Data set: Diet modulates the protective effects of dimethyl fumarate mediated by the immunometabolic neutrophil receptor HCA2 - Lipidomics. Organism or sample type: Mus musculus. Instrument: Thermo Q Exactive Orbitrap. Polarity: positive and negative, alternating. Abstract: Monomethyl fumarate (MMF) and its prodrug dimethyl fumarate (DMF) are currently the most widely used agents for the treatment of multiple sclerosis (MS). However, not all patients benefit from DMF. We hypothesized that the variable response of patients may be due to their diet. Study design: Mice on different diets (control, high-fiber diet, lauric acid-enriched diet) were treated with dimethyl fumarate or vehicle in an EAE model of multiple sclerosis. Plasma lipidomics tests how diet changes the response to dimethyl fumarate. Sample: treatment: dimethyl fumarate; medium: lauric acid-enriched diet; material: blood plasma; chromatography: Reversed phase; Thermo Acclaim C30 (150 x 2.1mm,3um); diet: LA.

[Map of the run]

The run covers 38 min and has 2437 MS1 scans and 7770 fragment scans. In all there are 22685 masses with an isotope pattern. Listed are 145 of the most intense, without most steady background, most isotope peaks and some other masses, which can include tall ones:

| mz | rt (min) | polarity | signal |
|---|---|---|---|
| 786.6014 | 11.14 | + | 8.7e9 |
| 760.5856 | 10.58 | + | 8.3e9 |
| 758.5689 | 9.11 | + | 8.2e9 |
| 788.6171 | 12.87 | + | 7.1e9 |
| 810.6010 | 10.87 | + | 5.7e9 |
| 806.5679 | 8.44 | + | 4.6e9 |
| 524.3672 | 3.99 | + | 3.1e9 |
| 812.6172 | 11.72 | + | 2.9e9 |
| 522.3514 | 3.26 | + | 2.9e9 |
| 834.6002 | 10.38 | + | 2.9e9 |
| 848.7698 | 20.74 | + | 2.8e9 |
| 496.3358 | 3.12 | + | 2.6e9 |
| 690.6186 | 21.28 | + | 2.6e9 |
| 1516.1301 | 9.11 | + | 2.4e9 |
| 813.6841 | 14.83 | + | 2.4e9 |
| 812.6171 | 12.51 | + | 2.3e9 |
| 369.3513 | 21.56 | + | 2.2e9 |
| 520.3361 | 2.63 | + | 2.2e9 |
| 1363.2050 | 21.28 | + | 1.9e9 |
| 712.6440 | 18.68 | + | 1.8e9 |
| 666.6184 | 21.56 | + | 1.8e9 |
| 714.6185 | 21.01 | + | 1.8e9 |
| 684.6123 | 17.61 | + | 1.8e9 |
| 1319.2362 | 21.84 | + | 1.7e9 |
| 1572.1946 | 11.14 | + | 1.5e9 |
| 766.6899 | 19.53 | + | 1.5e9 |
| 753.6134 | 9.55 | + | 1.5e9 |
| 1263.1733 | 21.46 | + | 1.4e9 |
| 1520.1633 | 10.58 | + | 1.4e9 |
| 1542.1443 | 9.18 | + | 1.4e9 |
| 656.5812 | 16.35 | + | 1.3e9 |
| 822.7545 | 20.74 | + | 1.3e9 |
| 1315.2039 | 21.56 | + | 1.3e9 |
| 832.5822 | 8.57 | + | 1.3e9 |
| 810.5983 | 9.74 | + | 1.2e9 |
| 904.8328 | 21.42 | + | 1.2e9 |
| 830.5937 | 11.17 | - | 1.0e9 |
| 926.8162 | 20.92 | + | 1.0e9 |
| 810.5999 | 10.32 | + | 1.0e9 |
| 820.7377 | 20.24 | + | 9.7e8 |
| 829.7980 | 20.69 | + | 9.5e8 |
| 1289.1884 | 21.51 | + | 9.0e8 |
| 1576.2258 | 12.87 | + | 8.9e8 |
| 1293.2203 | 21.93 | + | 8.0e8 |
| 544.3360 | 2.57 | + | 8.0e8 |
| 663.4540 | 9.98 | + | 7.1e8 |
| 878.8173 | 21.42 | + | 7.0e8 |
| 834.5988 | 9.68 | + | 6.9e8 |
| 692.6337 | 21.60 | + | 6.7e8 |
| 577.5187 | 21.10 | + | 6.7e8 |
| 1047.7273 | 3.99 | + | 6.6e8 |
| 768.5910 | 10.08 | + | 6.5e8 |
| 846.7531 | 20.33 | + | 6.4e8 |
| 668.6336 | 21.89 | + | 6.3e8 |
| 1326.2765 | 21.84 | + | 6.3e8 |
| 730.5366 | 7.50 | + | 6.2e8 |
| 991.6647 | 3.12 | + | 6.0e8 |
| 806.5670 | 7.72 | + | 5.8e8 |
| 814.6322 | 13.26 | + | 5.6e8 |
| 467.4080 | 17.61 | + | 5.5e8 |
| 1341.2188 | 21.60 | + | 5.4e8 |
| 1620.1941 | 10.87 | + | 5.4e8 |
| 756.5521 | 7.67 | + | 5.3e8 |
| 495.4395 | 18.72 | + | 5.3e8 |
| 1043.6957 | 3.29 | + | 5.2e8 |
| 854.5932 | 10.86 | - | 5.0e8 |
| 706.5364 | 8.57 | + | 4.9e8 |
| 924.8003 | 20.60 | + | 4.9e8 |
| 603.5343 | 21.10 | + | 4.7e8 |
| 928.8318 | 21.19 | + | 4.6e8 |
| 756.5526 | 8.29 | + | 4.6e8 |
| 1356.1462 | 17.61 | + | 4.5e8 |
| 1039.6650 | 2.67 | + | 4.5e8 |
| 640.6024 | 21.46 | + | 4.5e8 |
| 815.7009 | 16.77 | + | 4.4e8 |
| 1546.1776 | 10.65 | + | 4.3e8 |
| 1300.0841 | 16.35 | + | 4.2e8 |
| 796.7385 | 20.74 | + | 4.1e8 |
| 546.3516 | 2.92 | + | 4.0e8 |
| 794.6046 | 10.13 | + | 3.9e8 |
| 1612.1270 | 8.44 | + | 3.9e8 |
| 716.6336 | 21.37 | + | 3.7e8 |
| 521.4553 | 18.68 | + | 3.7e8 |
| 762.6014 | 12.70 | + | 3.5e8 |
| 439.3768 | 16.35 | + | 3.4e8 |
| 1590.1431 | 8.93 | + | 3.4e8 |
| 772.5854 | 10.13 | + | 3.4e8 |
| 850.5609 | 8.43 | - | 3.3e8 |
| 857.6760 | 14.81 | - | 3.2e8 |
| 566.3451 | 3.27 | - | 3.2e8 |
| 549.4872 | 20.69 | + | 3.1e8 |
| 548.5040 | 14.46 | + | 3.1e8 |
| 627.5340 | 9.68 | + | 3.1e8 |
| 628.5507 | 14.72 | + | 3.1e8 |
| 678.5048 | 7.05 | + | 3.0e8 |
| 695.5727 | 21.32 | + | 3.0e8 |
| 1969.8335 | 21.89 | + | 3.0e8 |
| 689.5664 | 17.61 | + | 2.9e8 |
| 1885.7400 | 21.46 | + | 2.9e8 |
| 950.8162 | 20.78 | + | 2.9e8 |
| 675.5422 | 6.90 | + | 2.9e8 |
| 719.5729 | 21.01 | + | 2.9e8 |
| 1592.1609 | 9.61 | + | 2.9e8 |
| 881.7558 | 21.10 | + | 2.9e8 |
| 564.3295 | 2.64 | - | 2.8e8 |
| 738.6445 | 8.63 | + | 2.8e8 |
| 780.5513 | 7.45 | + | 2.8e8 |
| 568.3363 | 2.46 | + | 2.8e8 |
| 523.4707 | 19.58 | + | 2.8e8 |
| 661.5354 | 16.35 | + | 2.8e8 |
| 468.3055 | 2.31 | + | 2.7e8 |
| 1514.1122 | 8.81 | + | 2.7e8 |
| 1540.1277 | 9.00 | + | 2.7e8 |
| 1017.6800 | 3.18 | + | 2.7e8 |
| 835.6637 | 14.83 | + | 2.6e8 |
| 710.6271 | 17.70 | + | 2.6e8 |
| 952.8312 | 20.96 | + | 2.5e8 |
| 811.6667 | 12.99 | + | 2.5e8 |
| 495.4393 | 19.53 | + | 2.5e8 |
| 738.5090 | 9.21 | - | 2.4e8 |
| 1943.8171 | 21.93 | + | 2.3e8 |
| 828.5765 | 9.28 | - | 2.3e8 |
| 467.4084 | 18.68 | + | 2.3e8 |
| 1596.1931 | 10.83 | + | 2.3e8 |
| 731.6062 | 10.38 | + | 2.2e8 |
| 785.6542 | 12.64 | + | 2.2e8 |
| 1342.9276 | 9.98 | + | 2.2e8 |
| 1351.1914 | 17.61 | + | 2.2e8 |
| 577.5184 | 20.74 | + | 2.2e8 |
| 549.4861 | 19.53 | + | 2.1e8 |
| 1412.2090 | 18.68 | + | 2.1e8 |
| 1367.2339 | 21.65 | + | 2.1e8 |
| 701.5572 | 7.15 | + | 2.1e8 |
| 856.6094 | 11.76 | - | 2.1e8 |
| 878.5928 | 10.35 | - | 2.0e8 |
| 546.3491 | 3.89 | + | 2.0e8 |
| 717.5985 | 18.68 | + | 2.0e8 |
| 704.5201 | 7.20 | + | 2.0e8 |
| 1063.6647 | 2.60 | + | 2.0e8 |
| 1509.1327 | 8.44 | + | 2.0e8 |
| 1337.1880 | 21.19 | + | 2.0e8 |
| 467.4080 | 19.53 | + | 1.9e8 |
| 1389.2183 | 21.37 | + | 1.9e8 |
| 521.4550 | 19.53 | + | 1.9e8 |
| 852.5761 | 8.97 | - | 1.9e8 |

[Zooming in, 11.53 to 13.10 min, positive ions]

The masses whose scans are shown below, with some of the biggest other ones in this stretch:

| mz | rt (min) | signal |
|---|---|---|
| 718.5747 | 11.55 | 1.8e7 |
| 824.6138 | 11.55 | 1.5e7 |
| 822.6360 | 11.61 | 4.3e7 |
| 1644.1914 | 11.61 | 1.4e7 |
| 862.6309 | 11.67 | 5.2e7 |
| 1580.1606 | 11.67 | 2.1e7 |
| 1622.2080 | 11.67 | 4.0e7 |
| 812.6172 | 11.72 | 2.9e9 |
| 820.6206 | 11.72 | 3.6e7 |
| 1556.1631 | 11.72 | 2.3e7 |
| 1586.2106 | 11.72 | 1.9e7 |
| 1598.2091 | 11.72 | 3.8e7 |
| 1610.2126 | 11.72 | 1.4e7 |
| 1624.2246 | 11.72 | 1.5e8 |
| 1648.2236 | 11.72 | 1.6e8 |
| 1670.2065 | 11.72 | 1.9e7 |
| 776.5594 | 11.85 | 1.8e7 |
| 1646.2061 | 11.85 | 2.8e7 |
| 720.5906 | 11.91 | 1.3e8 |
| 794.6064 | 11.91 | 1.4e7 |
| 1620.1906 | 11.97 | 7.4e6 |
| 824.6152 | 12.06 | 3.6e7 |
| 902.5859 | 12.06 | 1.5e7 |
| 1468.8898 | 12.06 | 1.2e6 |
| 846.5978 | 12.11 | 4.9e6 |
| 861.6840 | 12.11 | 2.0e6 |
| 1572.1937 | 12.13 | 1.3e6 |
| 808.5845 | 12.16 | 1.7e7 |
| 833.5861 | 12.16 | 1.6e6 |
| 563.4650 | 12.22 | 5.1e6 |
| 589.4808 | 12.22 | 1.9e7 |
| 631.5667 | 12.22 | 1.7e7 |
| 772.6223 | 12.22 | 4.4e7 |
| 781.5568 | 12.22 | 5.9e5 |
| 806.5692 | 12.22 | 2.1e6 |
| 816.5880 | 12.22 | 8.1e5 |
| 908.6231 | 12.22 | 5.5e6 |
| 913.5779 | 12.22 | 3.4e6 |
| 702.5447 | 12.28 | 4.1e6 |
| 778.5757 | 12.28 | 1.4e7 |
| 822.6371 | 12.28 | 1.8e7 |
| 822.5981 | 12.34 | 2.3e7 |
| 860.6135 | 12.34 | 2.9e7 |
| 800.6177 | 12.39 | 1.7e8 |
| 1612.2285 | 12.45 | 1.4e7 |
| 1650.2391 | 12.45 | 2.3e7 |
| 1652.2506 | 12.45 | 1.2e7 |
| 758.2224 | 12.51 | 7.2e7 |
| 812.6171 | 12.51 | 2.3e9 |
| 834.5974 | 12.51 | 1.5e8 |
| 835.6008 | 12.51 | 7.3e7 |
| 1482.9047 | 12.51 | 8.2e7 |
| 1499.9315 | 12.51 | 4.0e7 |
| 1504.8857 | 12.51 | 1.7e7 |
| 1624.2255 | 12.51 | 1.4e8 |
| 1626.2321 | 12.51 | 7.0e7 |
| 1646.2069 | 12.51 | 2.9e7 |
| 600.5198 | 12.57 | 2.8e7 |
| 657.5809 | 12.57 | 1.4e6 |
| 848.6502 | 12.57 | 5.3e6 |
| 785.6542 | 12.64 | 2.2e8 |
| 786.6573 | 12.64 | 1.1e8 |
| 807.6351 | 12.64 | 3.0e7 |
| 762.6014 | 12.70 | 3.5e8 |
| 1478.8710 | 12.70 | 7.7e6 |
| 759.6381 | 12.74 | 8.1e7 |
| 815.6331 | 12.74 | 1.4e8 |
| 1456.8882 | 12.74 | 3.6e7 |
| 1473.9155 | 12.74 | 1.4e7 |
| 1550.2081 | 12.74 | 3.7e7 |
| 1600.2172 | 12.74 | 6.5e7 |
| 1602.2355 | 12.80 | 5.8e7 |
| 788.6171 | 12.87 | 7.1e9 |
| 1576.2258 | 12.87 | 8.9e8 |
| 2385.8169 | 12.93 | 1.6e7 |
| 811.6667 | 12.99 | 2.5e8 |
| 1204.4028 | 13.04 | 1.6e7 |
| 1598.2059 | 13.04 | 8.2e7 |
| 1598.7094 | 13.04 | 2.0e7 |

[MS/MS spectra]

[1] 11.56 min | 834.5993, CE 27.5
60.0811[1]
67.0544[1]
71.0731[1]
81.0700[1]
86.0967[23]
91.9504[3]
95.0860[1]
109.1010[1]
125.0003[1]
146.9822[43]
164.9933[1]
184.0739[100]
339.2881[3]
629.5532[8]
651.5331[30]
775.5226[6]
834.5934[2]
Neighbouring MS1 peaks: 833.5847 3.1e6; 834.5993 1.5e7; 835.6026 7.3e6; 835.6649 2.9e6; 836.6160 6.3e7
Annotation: Lipid PC 40:6 (C48H84NO8P, [M+H]+); chains and positions are not fixed. Confidence 0.95.
Peak formulas, by exact mass: 86.0967 C5H12N+ | 184.0739 C5H15NO4P+ | 629.5532 C41H73O4+ | 775.5226 C45H76O8P+ (loss of C3H9N)

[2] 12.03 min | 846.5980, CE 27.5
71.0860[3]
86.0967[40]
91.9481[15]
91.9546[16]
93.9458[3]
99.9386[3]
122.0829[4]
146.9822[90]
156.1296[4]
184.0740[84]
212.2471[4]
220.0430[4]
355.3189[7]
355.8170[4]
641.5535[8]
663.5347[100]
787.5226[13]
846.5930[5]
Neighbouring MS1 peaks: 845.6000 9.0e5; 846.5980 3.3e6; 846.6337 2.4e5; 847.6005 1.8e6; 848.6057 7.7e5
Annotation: Ion formula probably C47H86NNaO8P+.
Peak formulas, by exact mass: 86.0967 C5H12N+ | 146.9822 C2H5NaO4P+ | 355.3189 C22H43O3+ | 787.5226 C44H77NaO8P+ (loss of C3H9N) | 846.5930 precursor

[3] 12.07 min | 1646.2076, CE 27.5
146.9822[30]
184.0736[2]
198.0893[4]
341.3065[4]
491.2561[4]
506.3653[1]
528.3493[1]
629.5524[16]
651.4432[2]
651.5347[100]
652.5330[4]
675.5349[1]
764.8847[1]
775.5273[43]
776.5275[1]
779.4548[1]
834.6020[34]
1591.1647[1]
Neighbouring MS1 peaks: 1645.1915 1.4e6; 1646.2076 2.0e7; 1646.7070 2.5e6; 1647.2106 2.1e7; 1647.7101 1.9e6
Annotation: Ion formula probably C92H172N2NaO16P2+. This ion alone may not settle the call. Some main peaks are unassigned, so the spectrum may be mixed.

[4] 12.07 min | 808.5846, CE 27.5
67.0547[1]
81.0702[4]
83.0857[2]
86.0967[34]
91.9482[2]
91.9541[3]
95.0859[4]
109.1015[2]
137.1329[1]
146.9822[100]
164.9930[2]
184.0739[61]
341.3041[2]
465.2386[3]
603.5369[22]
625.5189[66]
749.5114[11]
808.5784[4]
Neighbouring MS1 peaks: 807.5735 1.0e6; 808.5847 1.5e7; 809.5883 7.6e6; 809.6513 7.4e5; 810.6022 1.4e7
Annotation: Ion formula probably C44H84NNaO8P+. Confidence 0.77. Likely class: Glycerophospholipids.
Peak formulas, by exact mass: 81.0702 C6H9+ | 86.0967 C5H12N+ | 95.0859 C7H11+ | 146.9822 C2H5NaO4P+ | 749.5114 C41H75NaO8P+ (loss of C3H9N) | 808.5784 precursor

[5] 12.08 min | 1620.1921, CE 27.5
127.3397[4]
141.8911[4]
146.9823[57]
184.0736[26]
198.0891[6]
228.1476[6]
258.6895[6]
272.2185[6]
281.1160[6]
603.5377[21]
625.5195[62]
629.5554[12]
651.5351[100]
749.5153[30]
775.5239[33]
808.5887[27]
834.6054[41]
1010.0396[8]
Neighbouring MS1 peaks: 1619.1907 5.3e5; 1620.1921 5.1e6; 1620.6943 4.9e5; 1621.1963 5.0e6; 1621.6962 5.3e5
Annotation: Ion formula probably C92H169N2O16P2+. This ion alone may not settle the call. Some main peaks are unassigned, so the spectrum may be mixed.

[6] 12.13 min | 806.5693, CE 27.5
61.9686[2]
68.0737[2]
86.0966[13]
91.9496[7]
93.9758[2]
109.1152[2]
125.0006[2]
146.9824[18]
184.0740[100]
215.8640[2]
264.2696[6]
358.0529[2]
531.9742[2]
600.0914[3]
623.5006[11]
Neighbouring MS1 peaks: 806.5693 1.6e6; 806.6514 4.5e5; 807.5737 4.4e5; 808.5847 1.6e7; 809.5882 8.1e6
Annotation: Likely formula C46H80NO8P ([M+H]+, ion C46H81NO8P+). Confidence 0.88. Likely class: Glycerophospholipids.
Peak formulas, by exact mass: 86.0966 C5H12N+ | 184.0740 C5H15NO4P+ | 264.2696 C18H34N+

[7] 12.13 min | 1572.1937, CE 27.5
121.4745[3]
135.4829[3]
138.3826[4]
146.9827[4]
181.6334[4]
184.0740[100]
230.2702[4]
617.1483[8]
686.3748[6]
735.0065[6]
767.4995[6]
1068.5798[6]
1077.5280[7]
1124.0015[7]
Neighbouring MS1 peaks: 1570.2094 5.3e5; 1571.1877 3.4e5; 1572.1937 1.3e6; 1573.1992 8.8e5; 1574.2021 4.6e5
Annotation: Probably PC 36:2, C44H84NO8P, as [2M+H]+. This ion alone may not settle the call. Confidence 0.87.
Peak formulas, by exact mass: 184.0740 C5H15NO4P+

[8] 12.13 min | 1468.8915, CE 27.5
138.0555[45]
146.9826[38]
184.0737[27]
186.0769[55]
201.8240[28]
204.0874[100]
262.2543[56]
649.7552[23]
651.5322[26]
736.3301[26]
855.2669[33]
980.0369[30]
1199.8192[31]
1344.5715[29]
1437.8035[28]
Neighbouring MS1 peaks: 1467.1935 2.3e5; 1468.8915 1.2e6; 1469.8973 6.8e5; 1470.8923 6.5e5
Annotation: Ion formula probably C72H130N3O27+. A better scan would help confirm this. Confidence 0.70.
Structure candidates for C72H126N2O27 [M+NH4]+, most likely first: 0.07 Fuc-GA1 d20:1/18:3, CCC=CCC=CCC=CCCCCCCCCCC(=O)NC(COC1OC(CO)C(OC2OC(CO)C(OC3OC(CO)C(O)C(OC4OC(CO)C(O)C(O)C4OC4OC(C)C(O)C(O)C4O)C3NC(C)=O)C(O)C2O)C(O)C1O)C(O)C=CCCCCCCCCCCCCCCC | 0.03 Fuc-GA1 d20:1/20:3, CCCCCC=CCC=CCC=CCCCCCCC(=O)NC(COC1OC(CO)C(OC2OC(CO)C(OC3OC(CO)C(O)C(OC4OC(CO)C(O)C(O)C4OC4OC(C)C(O)C(O)C4O)C3NC(C)=O)C(O)C2O)C(O)C1O)C(O)C=CCCCCCCCCCCCCCCC | 0.03 Fuc-GA1 d20:0/20:4, CCC=CCC=CCC=CCC=CCCCCCCC(=O)NC(COC1OC(CO)C(OC2OC(CO)C(OC3OC(CO)C(O)C(OC4OC(CO)C(O)C(O)C4OC4OC(C)C(O)C(O)C4O)C3NC(C)=O)C(O)C2O)C(O)C1O)C(O)CCCCCCCCCCCCCCCCC | 0.87 none of these
Peak formulas, by exact mass: 138.0555 C7H8NO2+ | 186.0769 C8H12NO4+ | 204.0874 C8H14NO5+ | 262.2543 C18H32N+

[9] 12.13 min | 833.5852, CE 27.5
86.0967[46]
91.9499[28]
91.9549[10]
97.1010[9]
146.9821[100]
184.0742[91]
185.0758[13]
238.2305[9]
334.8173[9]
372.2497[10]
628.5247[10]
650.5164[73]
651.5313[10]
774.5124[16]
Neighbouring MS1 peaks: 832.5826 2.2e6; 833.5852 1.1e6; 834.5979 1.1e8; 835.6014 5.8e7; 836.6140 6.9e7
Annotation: Ion formula C46H84NNaO8P+; adduct and structure open. Confidence 0.95. Likely class: Glycerophospholipids. The selected precursor is its M+1 isotope peak.

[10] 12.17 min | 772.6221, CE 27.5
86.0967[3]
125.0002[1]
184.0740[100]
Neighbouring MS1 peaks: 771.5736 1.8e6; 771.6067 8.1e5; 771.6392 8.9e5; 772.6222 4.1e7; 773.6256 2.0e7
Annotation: Lipid PC O-36:2 (C44H86NO7P, [M+H]+); chains and positions are not fixed. Confidence 0.96.
Peak formulas, by exact mass: 184.0740 C5H15NO4P+

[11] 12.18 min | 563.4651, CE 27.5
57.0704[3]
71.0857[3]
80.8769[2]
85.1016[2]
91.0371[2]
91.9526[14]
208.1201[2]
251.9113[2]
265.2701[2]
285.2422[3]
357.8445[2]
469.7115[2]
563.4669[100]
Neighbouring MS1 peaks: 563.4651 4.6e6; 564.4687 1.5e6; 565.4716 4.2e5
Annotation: Small ions: 85.1016 C6H13+, 71.0857 C5H11+, 57.0704 C4H9+.

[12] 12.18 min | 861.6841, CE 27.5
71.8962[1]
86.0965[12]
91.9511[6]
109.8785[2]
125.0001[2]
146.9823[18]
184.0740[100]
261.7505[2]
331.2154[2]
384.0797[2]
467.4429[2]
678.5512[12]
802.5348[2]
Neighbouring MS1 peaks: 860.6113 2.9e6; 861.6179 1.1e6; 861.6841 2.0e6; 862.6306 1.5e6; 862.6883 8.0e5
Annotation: Probably SM 46:6;O2, C51H93N2O6P, as [M+H]+. Confidence 0.79.
Peak formulas, by exact mass: 86.0965 C5H12N+ | 184.0740 C5H15NO4P+

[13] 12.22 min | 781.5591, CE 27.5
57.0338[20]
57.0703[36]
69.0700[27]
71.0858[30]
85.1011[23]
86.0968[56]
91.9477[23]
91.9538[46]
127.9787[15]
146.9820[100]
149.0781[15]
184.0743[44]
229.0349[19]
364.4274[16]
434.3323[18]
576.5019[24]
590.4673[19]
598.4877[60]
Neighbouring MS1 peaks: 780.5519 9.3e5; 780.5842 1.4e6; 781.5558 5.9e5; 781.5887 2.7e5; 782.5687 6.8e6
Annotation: Ion formula probably C42H80NNaO8P+. The selected precursor is its M+1 isotope peak. Confidence 0.50.

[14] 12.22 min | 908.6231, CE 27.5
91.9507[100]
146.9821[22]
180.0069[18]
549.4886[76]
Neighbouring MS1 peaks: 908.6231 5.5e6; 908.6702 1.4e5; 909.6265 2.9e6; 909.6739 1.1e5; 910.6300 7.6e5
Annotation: Ion formula probably C47H91NO13P+. This ion alone may not settle the call. Some main peaks are unassigned, so the spectrum may be mixed.

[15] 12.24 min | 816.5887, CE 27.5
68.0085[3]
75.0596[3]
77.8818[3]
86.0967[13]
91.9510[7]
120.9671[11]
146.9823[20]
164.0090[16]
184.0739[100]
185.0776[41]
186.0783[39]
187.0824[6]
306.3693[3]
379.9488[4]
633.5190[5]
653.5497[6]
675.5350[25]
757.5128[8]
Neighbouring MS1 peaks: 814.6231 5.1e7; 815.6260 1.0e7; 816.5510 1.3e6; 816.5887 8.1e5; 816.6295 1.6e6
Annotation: Comes out with scan 10, and the two masses fit one molecule, C44H86NO7P, as [M+H]+ there and [M+2Na-H]+ here. Without that clue: Ion formula C46H84NNaO7P+; adduct and structure open. Confidence 0.92. Likely class: Glycerophospholipids. This ion alone may not settle the call.
Peak formulas, by exact mass: 86.0967 C5H12N+ | 146.9823 C2H5NaO4P+ | 164.0090 C2H8NNaO4P+ | 757.5128 C43H75NaO7P+ (loss of C3H9N)

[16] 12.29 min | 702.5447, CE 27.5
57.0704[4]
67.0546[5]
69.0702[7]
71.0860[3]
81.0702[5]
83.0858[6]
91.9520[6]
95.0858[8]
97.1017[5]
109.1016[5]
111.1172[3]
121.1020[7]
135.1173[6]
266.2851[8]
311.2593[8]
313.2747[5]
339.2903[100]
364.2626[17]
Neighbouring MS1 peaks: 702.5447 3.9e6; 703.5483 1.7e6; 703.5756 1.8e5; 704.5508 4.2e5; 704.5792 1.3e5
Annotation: Likely formula C39H76NO7P ([M+H]+, ion C39H77NO7P+). Confidence 0.96. Likely class: Glycerophospholipids.
Peak formulas, by exact mass: 57.0704 C4H9+ | 67.0546 C5H7+ | 69.0702 C5H9+ | 81.0702 C6H9+ | 83.0858 C6H11+ | 95.0858 C7H11+ | 97.1017 C7H13+ | 109.1016 C8H13+ | 121.1020 C9H13+ | 135.1173 C10H15+ | 266.2851 C18H36N+ | 311.2593 C19H35O3+ | 313.2747 C19H37O3+ | 339.2903 C21H39O3+

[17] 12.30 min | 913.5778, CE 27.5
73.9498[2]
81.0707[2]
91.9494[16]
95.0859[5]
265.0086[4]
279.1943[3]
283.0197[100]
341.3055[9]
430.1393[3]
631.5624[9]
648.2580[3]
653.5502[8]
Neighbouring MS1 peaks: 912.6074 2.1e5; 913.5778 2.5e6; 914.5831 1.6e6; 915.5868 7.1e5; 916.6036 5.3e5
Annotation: A weak lead: PI 38:2, C47H87O13P, [M+Na]+. This ion alone may not settle the call. Confidence 0.60.
Peak formulas, by exact mass: 95.0859 C7H11+ | 341.3055 C21H41O3+

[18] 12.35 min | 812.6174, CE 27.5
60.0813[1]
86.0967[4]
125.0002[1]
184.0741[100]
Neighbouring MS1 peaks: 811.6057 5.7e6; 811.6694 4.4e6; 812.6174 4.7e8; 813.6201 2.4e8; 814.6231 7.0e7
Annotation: Lipid PC 38:3 (C46H86NO8P, [M+H]+); chains and positions are not fixed. Confidence 0.97.
Peak formulas, by exact mass: 86.0967 C5H12N+ | 184.0741 C5H15NO4P+

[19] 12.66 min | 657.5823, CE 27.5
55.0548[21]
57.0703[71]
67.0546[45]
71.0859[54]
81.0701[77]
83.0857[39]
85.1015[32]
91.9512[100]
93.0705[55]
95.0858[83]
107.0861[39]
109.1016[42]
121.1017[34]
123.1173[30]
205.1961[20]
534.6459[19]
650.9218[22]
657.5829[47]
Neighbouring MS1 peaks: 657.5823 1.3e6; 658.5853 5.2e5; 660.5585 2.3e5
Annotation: Ion formula probably C43H77O4+. Confidence 0.54.
Peak formulas, by exact mass: 55.0548 C4H7+ | 57.0703 C4H9+ | 67.0546 C5H7+ | 71.0859 C5H11+ | 81.0701 C6H9+ | 83.0857 C6H11+ | 85.1015 C6H13+ | 93.0705 C7H9+ | 95.0858 C7H11+ | 107.0861 C8H11+ | 109.1016 C8H13+ | 121.1017 C9H13+ | 123.1173 C9H15+ | 205.1961 C15H25+ | 657.5829 precursor

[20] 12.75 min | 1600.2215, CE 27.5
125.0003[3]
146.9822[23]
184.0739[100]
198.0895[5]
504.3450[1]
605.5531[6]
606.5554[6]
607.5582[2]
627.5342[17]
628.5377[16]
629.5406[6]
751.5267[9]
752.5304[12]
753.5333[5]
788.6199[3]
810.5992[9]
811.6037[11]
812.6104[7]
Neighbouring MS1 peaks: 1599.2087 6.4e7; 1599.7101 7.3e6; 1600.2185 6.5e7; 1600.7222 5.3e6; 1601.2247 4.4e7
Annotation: Ion formula probably C90H173N2O16P2+.
Peak formulas, by exact mass: 184.0739 C5H15NO4P+ | 198.0895 C6H17NO4P+

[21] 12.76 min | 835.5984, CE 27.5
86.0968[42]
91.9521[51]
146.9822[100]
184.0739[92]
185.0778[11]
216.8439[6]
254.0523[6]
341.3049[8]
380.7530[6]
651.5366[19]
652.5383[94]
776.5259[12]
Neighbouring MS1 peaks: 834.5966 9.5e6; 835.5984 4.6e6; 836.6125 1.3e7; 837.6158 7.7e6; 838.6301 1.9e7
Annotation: Ion formula probably C48H85NO8P+. The selected precursor is its M+1 isotope peak. Confidence 0.52.

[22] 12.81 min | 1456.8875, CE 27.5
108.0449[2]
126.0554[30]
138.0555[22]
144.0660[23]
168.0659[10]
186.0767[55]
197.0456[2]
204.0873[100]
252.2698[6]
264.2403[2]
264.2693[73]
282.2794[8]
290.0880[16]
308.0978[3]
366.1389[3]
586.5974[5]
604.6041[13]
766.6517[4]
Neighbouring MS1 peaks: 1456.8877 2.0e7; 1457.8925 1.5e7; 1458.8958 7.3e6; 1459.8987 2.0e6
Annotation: Likely formula C71H129N3O27 ([M+H]+, ion C71H130N3O27+). Confidence 0.88. Likely class: Sphingolipids.
Structure candidates for C71H129N3O27 [M+H]+, most likely first: 0.46 CCCCCCCCCCCCCC=CC(O)C(COC1OC(CO)C(OC2OC(CO)C(OC3OC(CO)C(O)C(O)C3NC(C)=O)C(OC3(C(=O)O)CC(O)C(NC(=O)CO)C(C(O)C(O)CO)O3)C2O)C(O)C1O)NC(=O)CCCCCCCCCCCCCCCCCCCCC | 0.54 none of these
Peak formulas, by exact mass: 126.0554 C6H8NO2+ | 138.0555 C7H8NO2+ | 144.0660 C6H10NO3+ | 168.0659 C8H10NO3+ | 186.0767 C8H12NO4+ | 204.0873 C8H14NO5+ | 252.2698 C17H34N+ | 264.2693 C18H34N+ | 282.2794 C18H36NO+ | 290.0880 C11H16NO8+

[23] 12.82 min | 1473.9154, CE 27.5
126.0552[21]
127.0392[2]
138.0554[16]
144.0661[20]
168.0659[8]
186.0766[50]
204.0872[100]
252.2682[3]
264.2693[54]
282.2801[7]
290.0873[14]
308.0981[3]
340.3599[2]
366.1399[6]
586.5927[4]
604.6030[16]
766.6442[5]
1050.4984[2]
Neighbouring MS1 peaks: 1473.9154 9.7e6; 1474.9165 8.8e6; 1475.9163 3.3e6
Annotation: Appears at about the same time as scan 22, and the two masses fit one molecule, C71H129N3O27, as [M+H]+ there and [M+NH4]+ here. The ion is then C71H133N4O27+.
Peak formulas, by exact mass: 126.0552 C6H8NO2+ | 138.0554 C7H8NO2+ | 144.0661 C6H10NO3+ | 168.0659 C8H10NO3+ | 186.0766 C8H12NO4+ | 204.0872 C8H14NO5+ | 264.2693 C18H34N+ | 282.2801 C18H36NO+ | 290.0873 C11H16NO8+

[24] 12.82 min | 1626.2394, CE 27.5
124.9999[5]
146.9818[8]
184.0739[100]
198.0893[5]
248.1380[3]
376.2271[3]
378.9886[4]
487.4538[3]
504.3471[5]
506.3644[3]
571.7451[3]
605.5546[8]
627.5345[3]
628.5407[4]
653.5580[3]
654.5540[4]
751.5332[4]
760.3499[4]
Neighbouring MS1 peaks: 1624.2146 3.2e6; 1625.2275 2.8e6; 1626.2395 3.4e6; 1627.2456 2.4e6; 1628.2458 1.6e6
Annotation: Probably PC 37:1, C45H88NO8P, as [2M+Na]+. This ion alone may not settle the call. Confidence 0.85.

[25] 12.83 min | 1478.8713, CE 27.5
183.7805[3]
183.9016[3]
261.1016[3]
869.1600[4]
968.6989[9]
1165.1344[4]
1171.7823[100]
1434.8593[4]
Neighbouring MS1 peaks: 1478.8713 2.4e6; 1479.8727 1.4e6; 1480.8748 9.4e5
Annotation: Elutes with scan 22, and the two masses fit one molecule, C71H129N3O27, as [M+H]+ there and [M+Na]+ here. That would make the ion C71H129N3NaO27+.
Structure candidates for C71H129N3O27 [M+Na]+, most likely first: 0.33 CCCCCCCCCCCCCC=CC(O)C(COC1OC(CO)C(OC2OC(CO)C(OC3OC(CO)C(O)C(O)C3NC(C)=O)C(OC3(C(=O)O)CC(O)C(NC(=O)CO)C(C(O)C(O)CO)O3)C2O)C(O)C1O)NC(=O)CCCCCCCCCCCCCCCCCCCCC | 0.67 none of these

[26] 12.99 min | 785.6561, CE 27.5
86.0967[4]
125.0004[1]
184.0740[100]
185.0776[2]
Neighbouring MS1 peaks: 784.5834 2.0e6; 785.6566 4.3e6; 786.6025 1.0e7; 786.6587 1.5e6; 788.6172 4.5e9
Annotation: Probably SM 40:2;O2, C45H89N2O6P, as [M+H]+. Confidence 0.89.
Peak formulas, by exact mass: 86.0967 C5H12N+ | 184.0740 C5H15NO4P+

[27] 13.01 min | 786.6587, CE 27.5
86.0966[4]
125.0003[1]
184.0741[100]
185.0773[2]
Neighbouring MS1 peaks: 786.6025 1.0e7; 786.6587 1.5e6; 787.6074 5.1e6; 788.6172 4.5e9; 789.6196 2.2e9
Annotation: Probably SM 40:2;O2, C45H89N2O6P, as [M+H]+. The selected precursor is its M+1 isotope peak. Confidence 0.83. The spectrum may be mixed.

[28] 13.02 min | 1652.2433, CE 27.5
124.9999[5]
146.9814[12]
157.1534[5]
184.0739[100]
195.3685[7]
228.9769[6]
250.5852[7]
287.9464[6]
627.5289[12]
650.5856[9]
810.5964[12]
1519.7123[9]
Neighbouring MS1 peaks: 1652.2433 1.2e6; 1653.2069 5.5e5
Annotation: Ion formula probably C94H177N2O16P2+.
Peak formulas, by exact mass: 184.0739 C5H15NO4P+

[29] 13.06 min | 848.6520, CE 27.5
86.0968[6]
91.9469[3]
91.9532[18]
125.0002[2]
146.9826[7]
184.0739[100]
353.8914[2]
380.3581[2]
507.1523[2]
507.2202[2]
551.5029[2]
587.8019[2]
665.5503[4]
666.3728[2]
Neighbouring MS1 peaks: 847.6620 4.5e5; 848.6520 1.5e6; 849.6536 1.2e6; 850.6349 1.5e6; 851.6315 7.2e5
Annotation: Likely formula C50H90NO7P ([M+H]+, ion C50H91NO7P+). Confidence 0.83.
Peak formulas, by exact mass: 86.0968 C5H12N+ | 184.0739 C5H15NO4P+

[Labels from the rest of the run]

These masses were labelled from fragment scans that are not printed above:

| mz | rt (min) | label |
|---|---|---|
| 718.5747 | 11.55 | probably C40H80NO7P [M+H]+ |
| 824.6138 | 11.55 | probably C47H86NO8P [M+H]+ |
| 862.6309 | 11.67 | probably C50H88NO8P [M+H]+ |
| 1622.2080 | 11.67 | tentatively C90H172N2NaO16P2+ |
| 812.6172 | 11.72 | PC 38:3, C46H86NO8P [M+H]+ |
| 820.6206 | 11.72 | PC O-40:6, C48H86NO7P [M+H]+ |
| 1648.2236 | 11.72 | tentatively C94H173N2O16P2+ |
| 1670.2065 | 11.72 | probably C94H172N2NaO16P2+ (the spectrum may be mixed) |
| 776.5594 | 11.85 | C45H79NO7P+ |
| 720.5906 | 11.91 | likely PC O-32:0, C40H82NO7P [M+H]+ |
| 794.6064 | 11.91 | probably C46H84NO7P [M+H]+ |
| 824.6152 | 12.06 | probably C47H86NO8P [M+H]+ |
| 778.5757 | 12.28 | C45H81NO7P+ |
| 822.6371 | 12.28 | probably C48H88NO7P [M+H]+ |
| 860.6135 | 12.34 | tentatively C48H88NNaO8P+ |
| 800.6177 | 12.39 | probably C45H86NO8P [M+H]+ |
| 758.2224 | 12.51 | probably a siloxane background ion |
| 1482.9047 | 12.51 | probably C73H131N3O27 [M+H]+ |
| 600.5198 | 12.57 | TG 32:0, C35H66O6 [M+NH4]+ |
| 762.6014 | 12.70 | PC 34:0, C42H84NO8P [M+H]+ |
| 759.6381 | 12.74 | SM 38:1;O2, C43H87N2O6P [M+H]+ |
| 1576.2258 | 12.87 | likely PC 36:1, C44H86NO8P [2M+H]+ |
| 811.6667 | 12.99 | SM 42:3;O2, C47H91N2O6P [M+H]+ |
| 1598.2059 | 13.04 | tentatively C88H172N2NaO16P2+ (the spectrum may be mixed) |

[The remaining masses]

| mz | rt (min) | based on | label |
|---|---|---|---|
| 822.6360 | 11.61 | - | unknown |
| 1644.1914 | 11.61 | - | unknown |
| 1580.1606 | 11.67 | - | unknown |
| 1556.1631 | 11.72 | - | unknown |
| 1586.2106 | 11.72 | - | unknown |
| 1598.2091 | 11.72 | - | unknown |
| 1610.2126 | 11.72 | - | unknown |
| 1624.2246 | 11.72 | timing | probably [2M+H]+ of the molecule that gives 812.6172 (PC 38:3) |
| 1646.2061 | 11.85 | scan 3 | tentatively C92H172N2NaO16P2+ (the spectrum may be mixed) |
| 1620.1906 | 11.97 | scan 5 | tentatively C92H169N2O16P2+ (the spectrum may be mixed) |
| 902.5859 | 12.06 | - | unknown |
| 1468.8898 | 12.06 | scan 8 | tentatively C72H130N3O27+ |
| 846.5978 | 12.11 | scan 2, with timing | probably [M+Na]+ of the molecule that gives 824.6152 (C47H86NO8P) |
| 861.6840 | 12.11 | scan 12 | likely SM 46:6;O2, C51H93N2O6P [M+H]+ |
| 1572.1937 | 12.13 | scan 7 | likely PC 36:2, C44H84NO8P [2M+H]+ |
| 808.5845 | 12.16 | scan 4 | tentatively C44H84NNaO8P+ |
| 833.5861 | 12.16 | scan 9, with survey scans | probably an isotope peak of 832.5822 |
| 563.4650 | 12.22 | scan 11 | unknown |
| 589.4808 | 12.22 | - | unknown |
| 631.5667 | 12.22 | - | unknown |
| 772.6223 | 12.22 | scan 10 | PC O-36:2, C44H86NO7P [M+H]+ |
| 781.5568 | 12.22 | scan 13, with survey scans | probably an isotope peak of 780.5515 |
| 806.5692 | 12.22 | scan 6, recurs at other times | probably C46H80NO8P [M+H]+ (perhaps background, or a peak's tail) |
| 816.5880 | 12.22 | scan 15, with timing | probably C46H84NNaO7P+, though it may just be [M+2Na-H]+ of the molecule that gives 772.6223 (PC O-36:2) |
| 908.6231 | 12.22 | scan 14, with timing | probably [M+NH4]+ of the molecule that gives 913.5779 (tentatively PI 38:2) |
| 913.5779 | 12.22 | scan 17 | tentatively PI 38:2, C47H87O13P [M+Na]+ |
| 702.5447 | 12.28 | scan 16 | probably C39H76NO7P [M+H]+ |
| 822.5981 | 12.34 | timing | probably [M+Na]+ of the molecule that gives 800.6177 (C45H86NO8P) |
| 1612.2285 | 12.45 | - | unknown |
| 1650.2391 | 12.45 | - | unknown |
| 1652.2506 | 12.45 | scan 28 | tentatively C94H177N2O16P2+ |
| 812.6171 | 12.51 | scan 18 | PC 38:3, C46H86NO8P [M+H]+ |
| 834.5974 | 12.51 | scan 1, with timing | PC 40:6, C48H84NO8P [M+H]+, though it may just be [M+Na]+ of the molecule that gives 812.6171 (PC 38:3) |
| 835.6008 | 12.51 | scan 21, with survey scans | probably an isotope peak of 834.5974 |
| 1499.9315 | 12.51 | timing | probably [M+NH4]+ of the molecule that gives 1482.9047 (C73H131N3O27) |
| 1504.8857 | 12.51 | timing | probably [M+Na]+ of the molecule that gives 1482.9047 (C73H131N3O27) |
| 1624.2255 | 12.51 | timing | probably [2M+H]+ of the molecule that gives 812.6171 (PC 38:3) |
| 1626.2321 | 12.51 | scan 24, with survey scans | probably an isotope peak of 1624.2255, and not the ion that its scan alone suggests |
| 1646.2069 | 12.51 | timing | probably [2M+Na]+ of the molecule that gives 812.6171 (PC 38:3) |
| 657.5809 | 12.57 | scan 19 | tentatively C43H77O4+ |
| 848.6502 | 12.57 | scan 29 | probably C50H90NO7P [M+H]+ |
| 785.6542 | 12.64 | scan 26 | likely SM 40:2;O2, C45H89N2O6P [M+H]+ |
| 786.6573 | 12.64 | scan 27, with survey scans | probably an isotope peak of 785.6542 |
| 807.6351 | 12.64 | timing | probably [M+Na]+ of the molecule that gives 785.6542 (likely SM 40:2;O2) |
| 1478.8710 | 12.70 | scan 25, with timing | probably [M+Na]+ of the molecule that gives 1456.8882 (C71H129N3O27) |
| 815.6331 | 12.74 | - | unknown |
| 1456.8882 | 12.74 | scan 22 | probably C71H129N3O27 [M+H]+ |
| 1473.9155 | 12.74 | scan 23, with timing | probably [M+NH4]+ of the molecule that gives 1456.8882 (C71H129N3O27) |
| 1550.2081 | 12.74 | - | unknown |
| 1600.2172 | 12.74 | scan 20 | tentatively C90H173N2O16P2+ |
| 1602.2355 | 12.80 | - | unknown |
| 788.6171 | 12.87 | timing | probably [M+H]+ of the molecule that gives 1576.2258 (likely PC 36:1) |
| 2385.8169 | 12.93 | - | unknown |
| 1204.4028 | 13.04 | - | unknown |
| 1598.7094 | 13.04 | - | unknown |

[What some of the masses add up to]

- At 11.72 min, 2 masses probably come from one molecule, PC 38:3 (C46H86NO8P): 812.6172 [M+H]+ and 1624.2246 [2M+H]+.
- At 12.06 min, 2 masses probably come from one molecule, C47H86NO8P: 824.6152 [M+H]+ and 846.5978 [M+Na]+.
- At 12.22 min, 2 masses probably come from one molecule, tentatively PI 38:2 (C47H87O13P): 913.5779 [M+Na]+ and 908.6231 [M+NH4]+.
- At 12.39 min, 2 masses probably come from one molecule, C45H86NO8P: 800.6177 [M+H]+ and 822.5981 [M+Na]+.
- At 12.51 min, 3 masses probably come from one molecule, PC 38:3 (C46H86NO8P): 812.6171 [M+H]+, 1624.2255 [2M+H]+ and 1646.2069 [2M+Na]+.
- At 12.51 min, 3 masses probably come from one molecule, C73H131N3O27: 1482.9047 [M+H]+, 1504.8857 [M+Na]+ and 1499.9315 [M+NH4]+.
- At 12.64 min, 2 masses probably come from one molecule, likely SM 40:2;O2 (C45H89N2O6P): 785.6542 [M+H]+ and 807.6351 [M+Na]+.
- At 12.74 min, 3 masses probably come from one molecule, C71H129N3O27: 1456.8882 [M+H]+, 1478.8710 [M+Na]+ and 1473.9155 [M+NH4]+.
- At 12.87 min, 2 masses probably come from one molecule, likely PC 36:1 (C44H86NO8P): 1576.2258 [2M+H]+ and 788.6171 [M+H]+.